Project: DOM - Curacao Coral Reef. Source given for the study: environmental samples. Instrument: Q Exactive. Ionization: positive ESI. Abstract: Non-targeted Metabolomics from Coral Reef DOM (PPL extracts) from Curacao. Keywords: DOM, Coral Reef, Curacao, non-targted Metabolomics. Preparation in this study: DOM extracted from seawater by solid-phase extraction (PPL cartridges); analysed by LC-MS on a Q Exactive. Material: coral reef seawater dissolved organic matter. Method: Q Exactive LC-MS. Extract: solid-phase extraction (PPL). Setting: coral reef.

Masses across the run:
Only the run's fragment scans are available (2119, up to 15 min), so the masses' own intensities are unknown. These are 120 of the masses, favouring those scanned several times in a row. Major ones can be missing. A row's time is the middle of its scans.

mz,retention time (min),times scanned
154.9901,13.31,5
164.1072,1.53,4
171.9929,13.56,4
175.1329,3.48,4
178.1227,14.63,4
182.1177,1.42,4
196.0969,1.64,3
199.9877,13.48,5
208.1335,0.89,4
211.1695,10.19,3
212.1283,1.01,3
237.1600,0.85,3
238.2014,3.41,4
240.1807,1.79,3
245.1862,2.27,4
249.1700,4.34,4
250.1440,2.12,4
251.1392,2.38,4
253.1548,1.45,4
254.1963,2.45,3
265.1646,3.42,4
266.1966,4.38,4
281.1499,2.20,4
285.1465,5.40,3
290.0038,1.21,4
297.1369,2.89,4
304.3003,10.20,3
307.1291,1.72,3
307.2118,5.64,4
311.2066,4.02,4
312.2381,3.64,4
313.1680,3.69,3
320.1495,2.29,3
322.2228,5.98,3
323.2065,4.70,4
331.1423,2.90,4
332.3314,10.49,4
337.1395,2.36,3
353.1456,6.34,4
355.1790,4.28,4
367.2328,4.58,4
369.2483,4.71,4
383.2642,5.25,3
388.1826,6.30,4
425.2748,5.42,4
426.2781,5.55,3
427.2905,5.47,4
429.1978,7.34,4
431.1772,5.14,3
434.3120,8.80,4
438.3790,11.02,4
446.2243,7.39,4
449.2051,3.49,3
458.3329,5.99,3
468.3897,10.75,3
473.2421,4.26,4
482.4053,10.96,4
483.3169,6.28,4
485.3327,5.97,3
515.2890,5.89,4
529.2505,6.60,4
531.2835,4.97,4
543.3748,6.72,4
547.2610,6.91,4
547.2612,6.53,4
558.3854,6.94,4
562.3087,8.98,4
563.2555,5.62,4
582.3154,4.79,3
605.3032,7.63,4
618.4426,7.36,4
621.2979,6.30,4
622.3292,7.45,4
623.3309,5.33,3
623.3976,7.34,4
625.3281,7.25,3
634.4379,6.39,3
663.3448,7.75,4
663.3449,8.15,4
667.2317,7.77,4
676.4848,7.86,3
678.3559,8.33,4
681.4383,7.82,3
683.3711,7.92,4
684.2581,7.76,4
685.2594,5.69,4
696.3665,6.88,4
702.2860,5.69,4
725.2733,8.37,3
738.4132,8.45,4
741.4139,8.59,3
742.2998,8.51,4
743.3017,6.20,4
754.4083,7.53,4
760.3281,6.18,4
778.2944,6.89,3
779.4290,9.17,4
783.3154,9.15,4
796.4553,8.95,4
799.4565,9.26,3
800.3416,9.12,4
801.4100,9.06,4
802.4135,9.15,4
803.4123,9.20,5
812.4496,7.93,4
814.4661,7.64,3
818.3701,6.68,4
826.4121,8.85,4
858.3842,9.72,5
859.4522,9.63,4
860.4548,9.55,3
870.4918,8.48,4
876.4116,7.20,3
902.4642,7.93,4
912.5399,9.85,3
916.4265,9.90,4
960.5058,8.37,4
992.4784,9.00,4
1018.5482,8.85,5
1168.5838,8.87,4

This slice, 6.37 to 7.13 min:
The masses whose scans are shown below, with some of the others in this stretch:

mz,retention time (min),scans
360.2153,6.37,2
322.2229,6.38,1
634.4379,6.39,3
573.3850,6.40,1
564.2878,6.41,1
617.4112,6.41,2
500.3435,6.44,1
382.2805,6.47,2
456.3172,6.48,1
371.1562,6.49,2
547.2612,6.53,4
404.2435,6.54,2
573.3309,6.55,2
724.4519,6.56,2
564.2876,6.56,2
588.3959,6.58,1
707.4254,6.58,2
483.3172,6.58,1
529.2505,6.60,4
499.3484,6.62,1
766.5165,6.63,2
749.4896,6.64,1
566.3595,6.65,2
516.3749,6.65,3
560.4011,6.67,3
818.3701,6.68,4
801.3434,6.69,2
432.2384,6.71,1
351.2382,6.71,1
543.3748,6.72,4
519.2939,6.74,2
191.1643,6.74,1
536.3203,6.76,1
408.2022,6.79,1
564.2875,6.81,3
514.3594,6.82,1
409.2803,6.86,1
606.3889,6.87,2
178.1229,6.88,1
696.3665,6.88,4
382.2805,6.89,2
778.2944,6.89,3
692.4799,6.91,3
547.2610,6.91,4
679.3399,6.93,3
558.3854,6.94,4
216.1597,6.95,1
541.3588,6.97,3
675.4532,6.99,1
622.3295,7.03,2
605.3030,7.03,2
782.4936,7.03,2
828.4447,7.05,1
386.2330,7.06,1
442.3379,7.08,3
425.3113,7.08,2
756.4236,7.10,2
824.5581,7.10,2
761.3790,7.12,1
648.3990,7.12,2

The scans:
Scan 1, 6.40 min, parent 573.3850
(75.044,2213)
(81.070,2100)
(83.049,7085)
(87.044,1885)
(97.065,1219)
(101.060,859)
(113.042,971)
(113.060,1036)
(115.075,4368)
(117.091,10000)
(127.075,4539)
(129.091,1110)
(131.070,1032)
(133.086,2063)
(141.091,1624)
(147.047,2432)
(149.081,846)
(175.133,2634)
The ion is C27H57O12+. Another ion of the same compound would help confirm this.
Peak formulas, by exact mass: 175.133: C9H19O3+; 149.081: C6H13O4+; 141.091: C8H13O2+; 133.086: C6H13O3+; 131.070: C6H11O3+; 129.091: C7H13O2+; 127.075: C7H11O2+; 117.091: C6H13O2+; 115.075: C6H11O2+; 113.060: C6H9O2+; 101.060: C5H9O2+; 97.065: C6H9O+; 87.044: C4H7O2+; 83.049: C5H7O+; 81.070: C6H9+; 75.044: C3H7O2+

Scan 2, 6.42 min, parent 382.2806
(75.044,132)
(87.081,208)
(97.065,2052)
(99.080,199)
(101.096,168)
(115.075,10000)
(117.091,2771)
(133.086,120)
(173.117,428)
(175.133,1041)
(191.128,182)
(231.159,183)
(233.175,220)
Ion C18H40NO7+, likely [M+NH4]+ of C18H36O7; structure open. Class: Organooxygen compounds.
Peak formulas, by exact mass: 175.133: C9H19O3+; 173.117: C9H17O3+; 117.091: C6H13O2+; 115.075: C6H11O2+; 97.065: C6H9O+
Structure candidates for C18H36O7 [M+NH4]+, most likely first: CC(O)COC(C)COC(C)COC(C)COC(C)COCC1CO1 (in silico), p=7%; CC(O)COC(C)COCC(C)OCC(C)OCC1COC(C)(C)O1, p=4%; CC(=O)COCC(C)OCC(C)OCC(C)OCC(C)OCC(C)O (in silico), p=3%; not listed, p=86%

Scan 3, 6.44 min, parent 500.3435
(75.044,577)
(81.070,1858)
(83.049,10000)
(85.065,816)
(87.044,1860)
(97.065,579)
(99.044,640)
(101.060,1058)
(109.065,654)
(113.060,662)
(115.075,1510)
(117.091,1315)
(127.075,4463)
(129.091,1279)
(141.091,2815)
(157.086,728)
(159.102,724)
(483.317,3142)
Ion C23H50NO10+, likely [M+NH4]+ of C23H46O10; structure open.
Peak formulas, by exact mass: 483.317: C23H47O10+; 159.102: C8H15O3+; 157.086: C8H13O3+; 141.091: C8H13O2+; 129.091: C7H13O2+; 127.075: C7H11O2+; 117.091: C6H13O2+; 115.075: C6H11O2+; 113.060: C6H9O2+; 109.065: C7H9O+; 101.060: C5H9O2+; 99.044: C5H7O2+; 97.065: C6H9O+; 87.044: C4H7O2+; 85.065: C5H9O+; 83.049: C5H7O+; 81.070: C6H9+; 75.044: C3H7O2+

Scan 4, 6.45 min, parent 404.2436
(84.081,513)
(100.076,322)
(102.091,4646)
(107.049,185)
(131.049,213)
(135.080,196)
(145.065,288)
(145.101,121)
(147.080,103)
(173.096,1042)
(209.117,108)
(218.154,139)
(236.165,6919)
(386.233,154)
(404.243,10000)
Ion C23H34NO5+, likely [M+H]+ of C23H33NO5; structure open.
Peak formulas, by exact mass: 404.243: C23H34NO5+ (precursor); 236.165: C14H22NO2+; 173.096: C12H13O+; 145.065: C10H9O+; 102.091: C5H12NO+; 100.076: C5H10NO+; 84.081: C5H10N+
Structure candidates for C23H33NO5 [M+H]+, most likely first: CN(C)CC(O)COc1ccc(C(C)(C)c2ccc(OCC(O)CO)cc2)cc1 (in silico), p=14%; CCNCC(O)COc1ccc(C(C)(C)c2ccc(OCC(O)CO)cc2)cc1 (in silico), p=7%; not listed, p=79%

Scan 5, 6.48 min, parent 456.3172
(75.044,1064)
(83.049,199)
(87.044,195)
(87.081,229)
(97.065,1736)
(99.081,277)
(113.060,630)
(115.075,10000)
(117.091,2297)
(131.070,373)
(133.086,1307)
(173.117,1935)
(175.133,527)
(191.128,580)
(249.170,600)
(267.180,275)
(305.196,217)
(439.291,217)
Ion C21H46NO9+, likely [M+NH4]+ of C21H42O9; structure open.
Peak formulas, by exact mass: 249.170: C12H25O5+; 191.128: C9H19O4+; 175.133: C9H19O3+; 173.117: C9H17O3+; 133.086: C6H13O3+; 117.091: C6H13O2+; 115.075: C6H11O2+; 113.060: C6H9O2+; 97.065: C6H9O+; 75.044: C3H7O2+

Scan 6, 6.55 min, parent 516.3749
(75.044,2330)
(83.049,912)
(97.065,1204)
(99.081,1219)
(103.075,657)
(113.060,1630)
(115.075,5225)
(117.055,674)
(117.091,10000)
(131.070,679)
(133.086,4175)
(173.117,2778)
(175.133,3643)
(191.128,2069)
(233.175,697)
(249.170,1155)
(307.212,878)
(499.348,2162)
Ion C24H54NO10+, likely [M+NH4]+ of C24H50O10; structure open.
Peak formulas, by exact mass: 499.348: C24H51O10+; 249.170: C12H25O5+; 233.175: C12H25O4+; 191.128: C9H19O4+; 175.133: C9H19O3+; 173.117: C9H17O3+; 133.086: C6H13O3+; 131.070: C6H11O3+; 117.091: C6H13O2+; 117.055: C5H9O3+; 115.075: C6H11O2+; 113.060: C6H9O2+; 103.075: C5H11O2+; 99.081: C6H11O+; 97.065: C6H9O+; 83.049: C5H7O+; 75.044: C3H7O2+

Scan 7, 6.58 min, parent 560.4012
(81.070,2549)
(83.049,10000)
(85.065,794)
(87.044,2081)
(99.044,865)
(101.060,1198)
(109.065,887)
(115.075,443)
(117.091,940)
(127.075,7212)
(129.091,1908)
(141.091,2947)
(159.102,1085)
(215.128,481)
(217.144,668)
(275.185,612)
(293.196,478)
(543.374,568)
Ion C26H58NO11+, likely [M+NH4]+ of C26H54O11; structure open.
Peak formulas, by exact mass: 543.374: C26H55O11+; 293.196: C14H29O6+; 275.185: C14H27O5+; 217.144: C11H21O4+; 215.128: C11H19O4+; 159.102: C8H15O3+; 141.091: C8H13O2+; 129.091: C7H13O2+; 127.075: C7H11O2+; 117.091: C6H13O2+; 115.075: C6H11O2+; 109.065: C7H9O+; 101.060: C5H9O2+; 99.044: C5H7O2+; 87.044: C4H7O2+; 85.065: C5H9O+; 83.049: C5H7O+; 81.070: C6H9+

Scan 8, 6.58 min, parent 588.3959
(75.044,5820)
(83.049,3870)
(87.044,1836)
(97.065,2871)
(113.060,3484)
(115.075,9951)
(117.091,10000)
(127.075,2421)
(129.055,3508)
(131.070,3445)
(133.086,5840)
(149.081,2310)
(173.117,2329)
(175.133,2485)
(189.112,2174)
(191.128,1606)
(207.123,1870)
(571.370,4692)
Ion C27H58NO12+, likely [M+NH4]+ of C27H54O12; structure open.
Peak formulas, by exact mass: 571.370: C27H55O12+; 207.123: C9H19O5+; 191.128: C9H19O4+; 189.112: C9H17O4+; 175.133: C9H19O3+; 173.117: C9H17O3+; 149.081: C6H13O4+; 133.086: C6H13O3+; 131.070: C6H11O3+; 129.055: C6H9O3+; 127.075: C7H11O2+; 117.091: C6H13O2+; 115.075: C6H11O2+; 113.060: C6H9O2+; 97.065: C6H9O+; 87.044: C4H7O2+; 83.049: C5H7O+; 75.044: C3H7O2+

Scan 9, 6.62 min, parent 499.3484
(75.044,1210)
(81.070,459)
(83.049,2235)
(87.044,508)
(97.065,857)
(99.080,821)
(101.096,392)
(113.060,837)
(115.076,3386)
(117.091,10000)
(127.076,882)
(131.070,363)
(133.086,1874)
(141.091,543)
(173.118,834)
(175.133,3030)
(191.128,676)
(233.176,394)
Elutes with scan 6, and together they fit one molecule, C24H50O10, as [M+NH4]+ there and [M+H]+ here. So this ion is probably C24H51O10+.
Peak formulas, by exact mass: 191.128: C9H19O4+; 175.133: C9H19O3+; 173.118: C9H17O3+; 141.091: C8H13O2+; 133.086: C6H13O3+; 127.076: C7H11O2+; 117.091: C6H13O2+; 115.076: C6H11O2+; 113.060: C6H9O2+; 99.080: C6H11O+; 97.065: C6H9O+; 87.044: C4H7O2+; 83.049: C5H7O+; 81.070: C6H9+; 75.044: C3H7O2+

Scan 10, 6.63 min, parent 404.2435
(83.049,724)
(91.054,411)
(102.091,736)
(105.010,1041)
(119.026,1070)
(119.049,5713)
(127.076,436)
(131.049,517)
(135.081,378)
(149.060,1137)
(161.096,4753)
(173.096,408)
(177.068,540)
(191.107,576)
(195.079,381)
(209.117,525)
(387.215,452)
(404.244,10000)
Ion C23H34NO5+, likely [M+H]+ of C23H33NO5; structure open.
Peak formulas, by exact mass: 404.244: C23H34NO5+ (precursor); 209.117: C12H17O3+; 191.107: C12H15O2+; 173.096: C12H13O+; 161.096: C11H13O+; 149.060: C9H9O2+; 135.081: C9H11O+; 131.049: C9H7O+; 127.076: C7H11O2+; 119.049: C8H7O+; 102.091: C5H12NO+; 91.054: C7H7+; 83.049: C5H7O+
Structure candidates for C23H33NO5 [M+H]+, most likely first: CN(C)CC(O)COc1ccc(C(C)(C)c2ccc(OCC(O)CO)cc2)cc1 (in silico), p=9%; CCNCC(O)COc1ccc(C(C)(C)c2ccc(OCC(O)CO)cc2)cc1 (in silico), p=4%; not listed, p=87%

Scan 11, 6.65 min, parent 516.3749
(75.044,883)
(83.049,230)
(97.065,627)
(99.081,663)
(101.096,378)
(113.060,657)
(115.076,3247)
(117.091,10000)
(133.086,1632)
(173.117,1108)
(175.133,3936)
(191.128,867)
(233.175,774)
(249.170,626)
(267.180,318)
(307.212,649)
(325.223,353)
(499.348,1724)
Ion C24H54NO10+, likely [M+NH4]+ of C24H50O10; structure open.
Peak formulas, by exact mass: 499.348: C24H51O10+; 249.170: C12H25O5+; 233.175: C12H25O4+; 191.128: C9H19O4+; 175.133: C9H19O3+; 173.117: C9H17O3+; 133.086: C6H13O3+; 117.091: C6H13O2+; 115.076: C6H11O2+; 113.060: C6H9O2+; 99.081: C6H11O+; 97.065: C6H9O+; 75.044: C3H7O2+

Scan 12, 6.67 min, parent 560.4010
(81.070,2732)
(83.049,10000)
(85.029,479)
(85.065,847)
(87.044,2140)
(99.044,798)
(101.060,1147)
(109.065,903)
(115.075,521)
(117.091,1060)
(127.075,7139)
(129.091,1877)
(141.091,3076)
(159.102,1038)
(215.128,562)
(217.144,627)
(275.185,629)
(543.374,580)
Ion C26H58NO11+, likely [M+NH4]+ of C26H54O11; structure open.
Peak formulas, by exact mass: 543.374: C26H55O11+; 275.185: C14H27O5+; 217.144: C11H21O4+; 215.128: C11H19O4+; 159.102: C8H15O3+; 141.091: C8H13O2+; 129.091: C7H13O2+; 127.075: C7H11O2+; 117.091: C6H13O2+; 115.075: C6H11O2+; 109.065: C7H9O+; 101.060: C5H9O2+; 99.044: C5H7O2+; 87.044: C4H7O2+; 85.065: C5H9O+; 85.029: C4H5O2+; 83.049: C5H7O+; 81.070: C6H9+

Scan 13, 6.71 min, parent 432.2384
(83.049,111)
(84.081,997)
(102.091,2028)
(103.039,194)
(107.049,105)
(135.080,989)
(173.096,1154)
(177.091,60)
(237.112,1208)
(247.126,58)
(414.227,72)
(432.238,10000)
Ion C24H34NO6+, likely [M+H]+ of C24H33NO6; structure open.
Peak formulas, by exact mass: 432.238: C24H34NO6+ (precursor); 237.112: C13H17O4+; 173.096: C12H13O+; 135.080: C9H11O+; 107.049: C7H7O+; 103.039: C4H7O3+; 102.091: C5H12NO+; 84.081: C5H10N+; 83.049: C5H7O+

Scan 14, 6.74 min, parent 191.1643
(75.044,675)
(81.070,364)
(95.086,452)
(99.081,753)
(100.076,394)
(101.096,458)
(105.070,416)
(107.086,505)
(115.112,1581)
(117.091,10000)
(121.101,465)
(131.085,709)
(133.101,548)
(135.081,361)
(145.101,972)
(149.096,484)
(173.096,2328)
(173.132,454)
Ion C10H23O3+, likely [M+H]+ of C10H22O3; structure open.
Peak formulas, by exact mass: 121.101: C9H13+; 117.091: C6H13O2+; 115.112: C7H15O+; 107.086: C8H11+; 101.096: C6H13O+; 99.081: C6H11O+; 95.086: C7H11+; 75.044: C3H7O2+

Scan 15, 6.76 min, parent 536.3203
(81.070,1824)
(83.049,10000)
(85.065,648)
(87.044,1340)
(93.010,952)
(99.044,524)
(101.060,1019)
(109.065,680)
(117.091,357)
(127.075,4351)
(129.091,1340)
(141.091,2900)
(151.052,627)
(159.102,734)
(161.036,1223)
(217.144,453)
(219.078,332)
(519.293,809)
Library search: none. Ranked ion formulas (unconfirmed): C27H47NNaO8+ 0.37. By mass alone: 159.102 C8H15O3+, 141.091 C8H13O2+, 129.091 C7H13O2+, 127.075 C7H11O2+, 109.065 C7H9O+, 101.060 C5H9O2+, 99.044 C5H7O2+, 87.044 C4H7O2+, 85.065 C5H9O+, 83.049 C5H7O+, 81.070 C6H9+.

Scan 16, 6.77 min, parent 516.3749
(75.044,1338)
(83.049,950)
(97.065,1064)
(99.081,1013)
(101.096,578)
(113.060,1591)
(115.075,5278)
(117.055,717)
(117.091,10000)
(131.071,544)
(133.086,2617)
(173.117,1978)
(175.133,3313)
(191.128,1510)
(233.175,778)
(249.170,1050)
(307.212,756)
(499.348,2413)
Ion C24H54NO10+, likely [M+NH4]+ of C24H50O10; structure open.
Peak formulas, by exact mass: 499.348: C24H51O10+; 249.170: C12H25O5+; 233.175: C12H25O4+; 191.128: C9H19O4+; 175.133: C9H19O3+; 173.117: C9H17O3+; 133.086: C6H13O3+; 131.071: C6H11O3+; 117.091: C6H13O2+; 117.055: C5H9O3+; 115.075: C6H11O2+; 113.060: C6H9O2+; 101.096: C6H13O+; 99.081: C6H11O+; 97.065: C6H9O+; 83.049: C5H7O+; 75.044: C3H7O2+

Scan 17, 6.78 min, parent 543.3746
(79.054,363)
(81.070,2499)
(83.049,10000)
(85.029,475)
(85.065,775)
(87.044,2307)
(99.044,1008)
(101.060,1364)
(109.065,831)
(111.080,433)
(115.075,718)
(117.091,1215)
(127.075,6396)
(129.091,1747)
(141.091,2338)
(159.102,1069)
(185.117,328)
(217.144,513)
Elutes with scan 7, and the two masses fit one molecule, C26H54O11, as [M+NH4]+ there and [M+H]+ here. That would make the ion C26H55O11+.
Peak formulas, by exact mass: 217.144: C11H21O4+; 159.102: C8H15O3+; 141.091: C8H13O2+; 129.091: C7H13O2+; 127.075: C7H11O2+; 117.091: C6H13O2+; 115.075: C6H11O2+; 111.080: C7H11O+; 109.065: C7H9O+; 101.060: C5H9O2+; 99.044: C5H7O2+; 87.044: C4H7O2+; 85.065: C5H9O+; 85.029: C4H5O2+; 83.049: C5H7O+; 81.070: C6H9+

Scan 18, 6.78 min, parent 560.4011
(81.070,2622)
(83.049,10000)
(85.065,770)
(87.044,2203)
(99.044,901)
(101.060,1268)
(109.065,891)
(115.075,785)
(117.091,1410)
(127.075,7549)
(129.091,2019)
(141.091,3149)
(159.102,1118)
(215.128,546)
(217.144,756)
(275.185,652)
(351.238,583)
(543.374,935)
Ion C26H58NO11+, likely [M+NH4]+ of C26H54O11; structure open.
Peak formulas, by exact mass: 543.374: C26H55O11+; 275.185: C14H27O5+; 217.144: C11H21O4+; 215.128: C11H19O4+; 159.102: C8H15O3+; 141.091: C8H13O2+; 129.091: C7H13O2+; 127.075: C7H11O2+; 117.091: C6H13O2+; 115.075: C6H11O2+; 109.065: C7H9O+; 101.060: C5H9O2+; 99.044: C5H7O2+; 87.044: C4H7O2+; 85.065: C5H9O+; 83.049: C5H7O+; 81.070: C6H9+

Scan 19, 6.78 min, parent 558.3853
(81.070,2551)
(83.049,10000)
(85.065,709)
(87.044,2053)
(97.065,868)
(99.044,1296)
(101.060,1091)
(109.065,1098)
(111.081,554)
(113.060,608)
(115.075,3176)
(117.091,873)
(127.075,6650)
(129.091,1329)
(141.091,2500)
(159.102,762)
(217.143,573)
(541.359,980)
Ion C26H56NO11+, likely [M+NH4]+ of C26H52O11; structure open.
Peak formulas, by exact mass: 541.359: C26H53O11+; 217.143: C11H21O4+; 159.102: C8H15O3+; 141.091: C8H13O2+; 129.091: C7H13O2+; 127.075: C7H11O2+; 117.091: C6H13O2+; 115.075: C6H11O2+; 113.060: C6H9O2+; 111.081: C7H11O+; 109.065: C7H9O+; 101.060: C5H9O2+; 99.044: C5H7O2+; 97.065: C6H9O+; 87.044: C4H7O2+; 85.065: C5H9O+; 83.049: C5H7O+; 81.070: C6H9+

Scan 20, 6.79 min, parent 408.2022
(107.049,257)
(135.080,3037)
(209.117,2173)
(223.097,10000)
Ion C21H30NO7+, likely [M+NH4]+ of C21H26O7; structure open. Class: Benzene and substituted derivatives.
Peak formulas, by exact mass: 223.097: C12H15O4+; 209.117: C12H17O3+; 135.080: C9H11O+
Structure candidates for C21H26O7 [M+NH4]+, most likely first: CC(C)(c1ccc(OCC(O)CO)cc1)c1ccc(OCC(O)C(=O)O)cc1 (in silico), p=23%; not listed, p=77%

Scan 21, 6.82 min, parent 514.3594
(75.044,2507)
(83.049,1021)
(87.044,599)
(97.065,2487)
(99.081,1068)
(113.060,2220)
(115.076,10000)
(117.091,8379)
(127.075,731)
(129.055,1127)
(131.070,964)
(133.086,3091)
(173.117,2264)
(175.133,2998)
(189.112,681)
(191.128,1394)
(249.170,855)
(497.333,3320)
Ion C24H52NO10+, likely [M+NH4]+ of C24H48O10; structure open.
Peak formulas, by exact mass: 497.333: C24H49O10+; 249.170: C12H25O5+; 191.128: C9H19O4+; 189.112: C9H17O4+; 175.133: C9H19O3+; 173.117: C9H17O3+; 133.086: C6H13O3+; 131.070: C6H11O3+; 129.055: C6H9O3+; 127.075: C7H11O2+; 117.091: C6H13O2+; 115.076: C6H11O2+; 113.060: C6H9O2+; 99.081: C6H11O+; 97.065: C6H9O+; 87.044: C4H7O2+; 83.049: C5H7O+; 75.044: C3H7O2+

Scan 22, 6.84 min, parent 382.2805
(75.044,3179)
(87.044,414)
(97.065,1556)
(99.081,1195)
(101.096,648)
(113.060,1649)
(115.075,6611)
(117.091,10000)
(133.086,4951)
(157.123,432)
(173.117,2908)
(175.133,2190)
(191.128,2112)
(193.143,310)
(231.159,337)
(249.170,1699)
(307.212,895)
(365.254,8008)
Ion C18H40NO7+, likely [M+NH4]+ of C18H36O7; structure open.
Peak formulas, by exact mass: 365.254: C18H37O7+; 307.212: C15H31O6+; 249.170: C12H25O5+; 191.128: C9H19O4+; 175.133: C9H19O3+; 173.117: C9H17O3+; 157.123: C9H17O2+; 133.086: C6H13O3+; 117.091: C6H13O2+; 115.075: C6H11O2+; 113.060: C6H9O2+; 101.096: C6H13O+; 99.081: C6H11O+; 97.065: C6H9O+; 87.044: C4H7O2+; 75.044: C3H7O2+

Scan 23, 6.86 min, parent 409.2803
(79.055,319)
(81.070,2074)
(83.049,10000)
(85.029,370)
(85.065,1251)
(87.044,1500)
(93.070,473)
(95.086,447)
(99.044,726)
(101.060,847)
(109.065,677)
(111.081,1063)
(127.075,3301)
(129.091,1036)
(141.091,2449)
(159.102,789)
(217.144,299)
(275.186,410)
Ion C20H41O8+, likely [M+H]+ of C20H40O8; structure open. Class: Organooxygen compounds.
Peak formulas, by exact mass: 275.186: C14H27O5+; 159.102: C8H15O3+; 141.091: C8H13O2+; 129.091: C7H13O2+; 127.075: C7H11O2+; 111.081: C7H11O+; 109.065: C7H9O+; 101.060: C5H9O2+; 99.044: C5H7O2+; 95.086: C7H11+; 93.070: C7H9+; 87.044: C4H7O2+; 85.065: C5H9O+; 83.049: C5H7O+; 81.070: C6H9+

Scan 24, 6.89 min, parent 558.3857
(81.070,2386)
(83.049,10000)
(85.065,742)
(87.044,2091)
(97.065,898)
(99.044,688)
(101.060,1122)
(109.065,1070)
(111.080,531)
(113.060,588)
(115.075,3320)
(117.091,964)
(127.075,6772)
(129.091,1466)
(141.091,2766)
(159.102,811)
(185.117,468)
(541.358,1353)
Ion C26H56NO11+, likely [M+NH4]+ of C26H52O11; structure open.
Peak formulas, by exact mass: 541.358: C26H53O11+; 185.117: C10H17O3+; 159.102: C8H15O3+; 141.091: C8H13O2+; 129.091: C7H13O2+; 127.075: C7H11O2+; 117.091: C6H13O2+; 115.075: C6H11O2+; 113.060: C6H9O2+; 111.080: C7H11O+; 109.065: C7H9O+; 101.060: C5H9O2+; 99.044: C5H7O2+; 97.065: C6H9O+; 87.044: C4H7O2+; 85.065: C5H9O+; 83.049: C5H7O+; 81.070: C6H9+

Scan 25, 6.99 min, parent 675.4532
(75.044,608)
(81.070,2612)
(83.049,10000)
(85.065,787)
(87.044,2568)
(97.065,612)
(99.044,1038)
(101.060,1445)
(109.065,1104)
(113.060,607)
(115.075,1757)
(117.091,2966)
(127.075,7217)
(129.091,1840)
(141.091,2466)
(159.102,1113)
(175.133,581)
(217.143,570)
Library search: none. Ranked ion formulas (unconfirmed): C32H67O14+ 0.36; C43H64O4P+ 0.11. By mass alone: 159.102 C8H15O3+, 141.091 C8H13O2+, 129.091 C7H13O2+, 127.075 C7H11O2+, 117.091 C6H13O2+, 115.075 C6H11O2+, 113.060 C6H9O2+, 109.065 C7H9O+, 101.060 C5H9O2+, 99.044 C5H7O2+, 97.065 C6H9O+, 87.044 C4H7O2+, 85.065 C5H9O+, 83.049 C5H7O+, 81.070 C6H9+, 75.044 C3H7O2+.

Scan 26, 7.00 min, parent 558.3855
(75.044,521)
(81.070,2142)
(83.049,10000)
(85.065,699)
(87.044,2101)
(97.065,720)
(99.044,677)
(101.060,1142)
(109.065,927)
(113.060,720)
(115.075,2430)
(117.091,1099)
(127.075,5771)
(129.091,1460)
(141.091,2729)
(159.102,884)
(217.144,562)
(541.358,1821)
Ion C26H56NO11+, likely [M+NH4]+ of C26H52O11; structure open.
Peak formulas, by exact mass: 541.358: C26H53O11+; 217.144: C11H21O4+; 159.102: C8H15O3+; 141.091: C8H13O2+; 129.091: C7H13O2+; 127.075: C7H11O2+; 117.091: C6H13O2+; 115.075: C6H11O2+; 113.060: C6H9O2+; 109.065: C7H9O+; 101.060: C5H9O2+; 99.044: C5H7O2+; 97.065: C6H9O+; 87.044: C4H7O2+; 85.065: C5H9O+; 83.049: C5H7O+; 81.070: C6H9+; 75.044: C3H7O2+

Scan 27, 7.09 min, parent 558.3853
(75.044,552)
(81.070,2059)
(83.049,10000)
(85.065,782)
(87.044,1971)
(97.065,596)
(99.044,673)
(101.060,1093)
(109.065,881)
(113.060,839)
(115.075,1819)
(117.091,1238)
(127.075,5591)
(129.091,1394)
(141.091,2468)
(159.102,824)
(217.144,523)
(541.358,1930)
Ion C26H56NO11+, likely [M+NH4]+ of C26H52O11; structure open.
Peak formulas, by exact mass: 541.358: C26H53O11+; 217.144: C11H21O4+; 159.102: C8H15O3+; 141.091: C8H13O2+; 129.091: C7H13O2+; 127.075: C7H11O2+; 117.091: C6H13O2+; 115.075: C6H11O2+; 113.060: C6H9O2+; 109.065: C7H9O+; 101.060: C5H9O2+; 99.044: C5H7O2+; 97.065: C6H9O+; 87.044: C4H7O2+; 85.065: C5H9O+; 83.049: C5H7O+; 81.070: C6H9+; 75.044: C3H7O2+

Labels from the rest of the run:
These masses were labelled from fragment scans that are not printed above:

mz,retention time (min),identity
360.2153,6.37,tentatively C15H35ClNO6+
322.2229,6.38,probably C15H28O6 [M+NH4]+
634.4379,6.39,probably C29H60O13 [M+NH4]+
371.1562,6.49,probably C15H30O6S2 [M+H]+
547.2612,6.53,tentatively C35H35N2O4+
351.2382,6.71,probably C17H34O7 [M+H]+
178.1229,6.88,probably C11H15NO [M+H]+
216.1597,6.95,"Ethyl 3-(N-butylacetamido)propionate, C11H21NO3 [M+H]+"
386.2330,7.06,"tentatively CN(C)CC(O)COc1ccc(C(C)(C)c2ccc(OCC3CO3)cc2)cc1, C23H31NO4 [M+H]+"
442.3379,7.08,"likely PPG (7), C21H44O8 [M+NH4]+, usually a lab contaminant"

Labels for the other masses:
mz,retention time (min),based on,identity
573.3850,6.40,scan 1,probably C27H57O12+
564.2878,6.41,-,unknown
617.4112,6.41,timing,probably [M+H]+ of the molecule that gives 634.4379 (C29H60O13)
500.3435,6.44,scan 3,probably C23H46O10 [M+NH4]+
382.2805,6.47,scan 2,probably C18H36O7 [M+NH4]+
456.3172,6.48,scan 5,probably C21H42O9 [M+NH4]+
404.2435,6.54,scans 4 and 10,probably C23H33NO5 [M+H]+
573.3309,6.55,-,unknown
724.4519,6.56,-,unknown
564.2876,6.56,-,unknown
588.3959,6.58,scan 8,probably C27H54O12 [M+NH4]+
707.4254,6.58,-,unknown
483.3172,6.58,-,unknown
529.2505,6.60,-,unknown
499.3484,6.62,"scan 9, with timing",probably [M+H]+ of the molecule that gives 516.3749 (C24H50O10)
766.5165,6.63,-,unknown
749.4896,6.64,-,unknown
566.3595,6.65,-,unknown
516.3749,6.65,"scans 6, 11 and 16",probably C24H50O10 [M+NH4]+
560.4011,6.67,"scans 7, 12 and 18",probably C26H54O11 [M+NH4]+
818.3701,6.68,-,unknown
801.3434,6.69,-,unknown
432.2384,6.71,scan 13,probably C24H33NO6 [M+H]+
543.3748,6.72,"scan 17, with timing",probably [M+H]+ of the molecule that gives 560.4011 (C26H54O11)
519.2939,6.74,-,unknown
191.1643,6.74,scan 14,probably C10H22O3 [M+H]+
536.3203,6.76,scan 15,unknown
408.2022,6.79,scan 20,probably C21H26O7 [M+NH4]+
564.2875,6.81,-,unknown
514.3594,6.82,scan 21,probably C24H48O10 [M+NH4]+
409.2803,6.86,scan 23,probably C20H40O8 [M+H]+
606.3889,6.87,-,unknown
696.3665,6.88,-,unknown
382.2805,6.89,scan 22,probably C18H36O7 [M+NH4]+
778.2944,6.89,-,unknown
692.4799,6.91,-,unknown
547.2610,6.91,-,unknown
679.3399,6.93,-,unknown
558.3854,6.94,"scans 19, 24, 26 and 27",probably C26H52O11 [M+NH4]+
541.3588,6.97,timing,probably [M+H]+ of the molecule that gives 558.3854 (C26H52O11)
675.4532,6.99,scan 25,unknown
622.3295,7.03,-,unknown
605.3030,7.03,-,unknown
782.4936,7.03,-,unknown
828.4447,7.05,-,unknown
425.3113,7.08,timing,"probably [M+H]+ of the molecule that gives 442.3379 (likely PPG (7)), usually a lab contaminant"
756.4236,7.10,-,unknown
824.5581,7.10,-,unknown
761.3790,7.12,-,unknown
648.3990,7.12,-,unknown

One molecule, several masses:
- At 6.39 min, 2 masses probably come from one molecule, C29H60O13: 634.4379 [M+NH4]+ and 617.4112 [M+H]+.
- At 6.65 min, 2 masses probably come from one molecule, C24H50O10: 516.3749 [M+NH4]+ and 499.3484 [M+H]+.
- At 6.67 min, 2 masses probably come from one molecule, C26H54O11: 560.4011 [M+NH4]+ and 543.3748 [M+H]+.
- At 6.94 min, 2 masses probably come from one molecule, C26H52O11: 558.3854 [M+NH4]+ and 541.3588 [M+H]+.
- At 7.08 min, 2 masses probably come from one molecule, likely PPG (7) (C21H44O8), usually a lab contaminant: 442.3379 [M+NH4]+ and 425.3113 [M+H]+.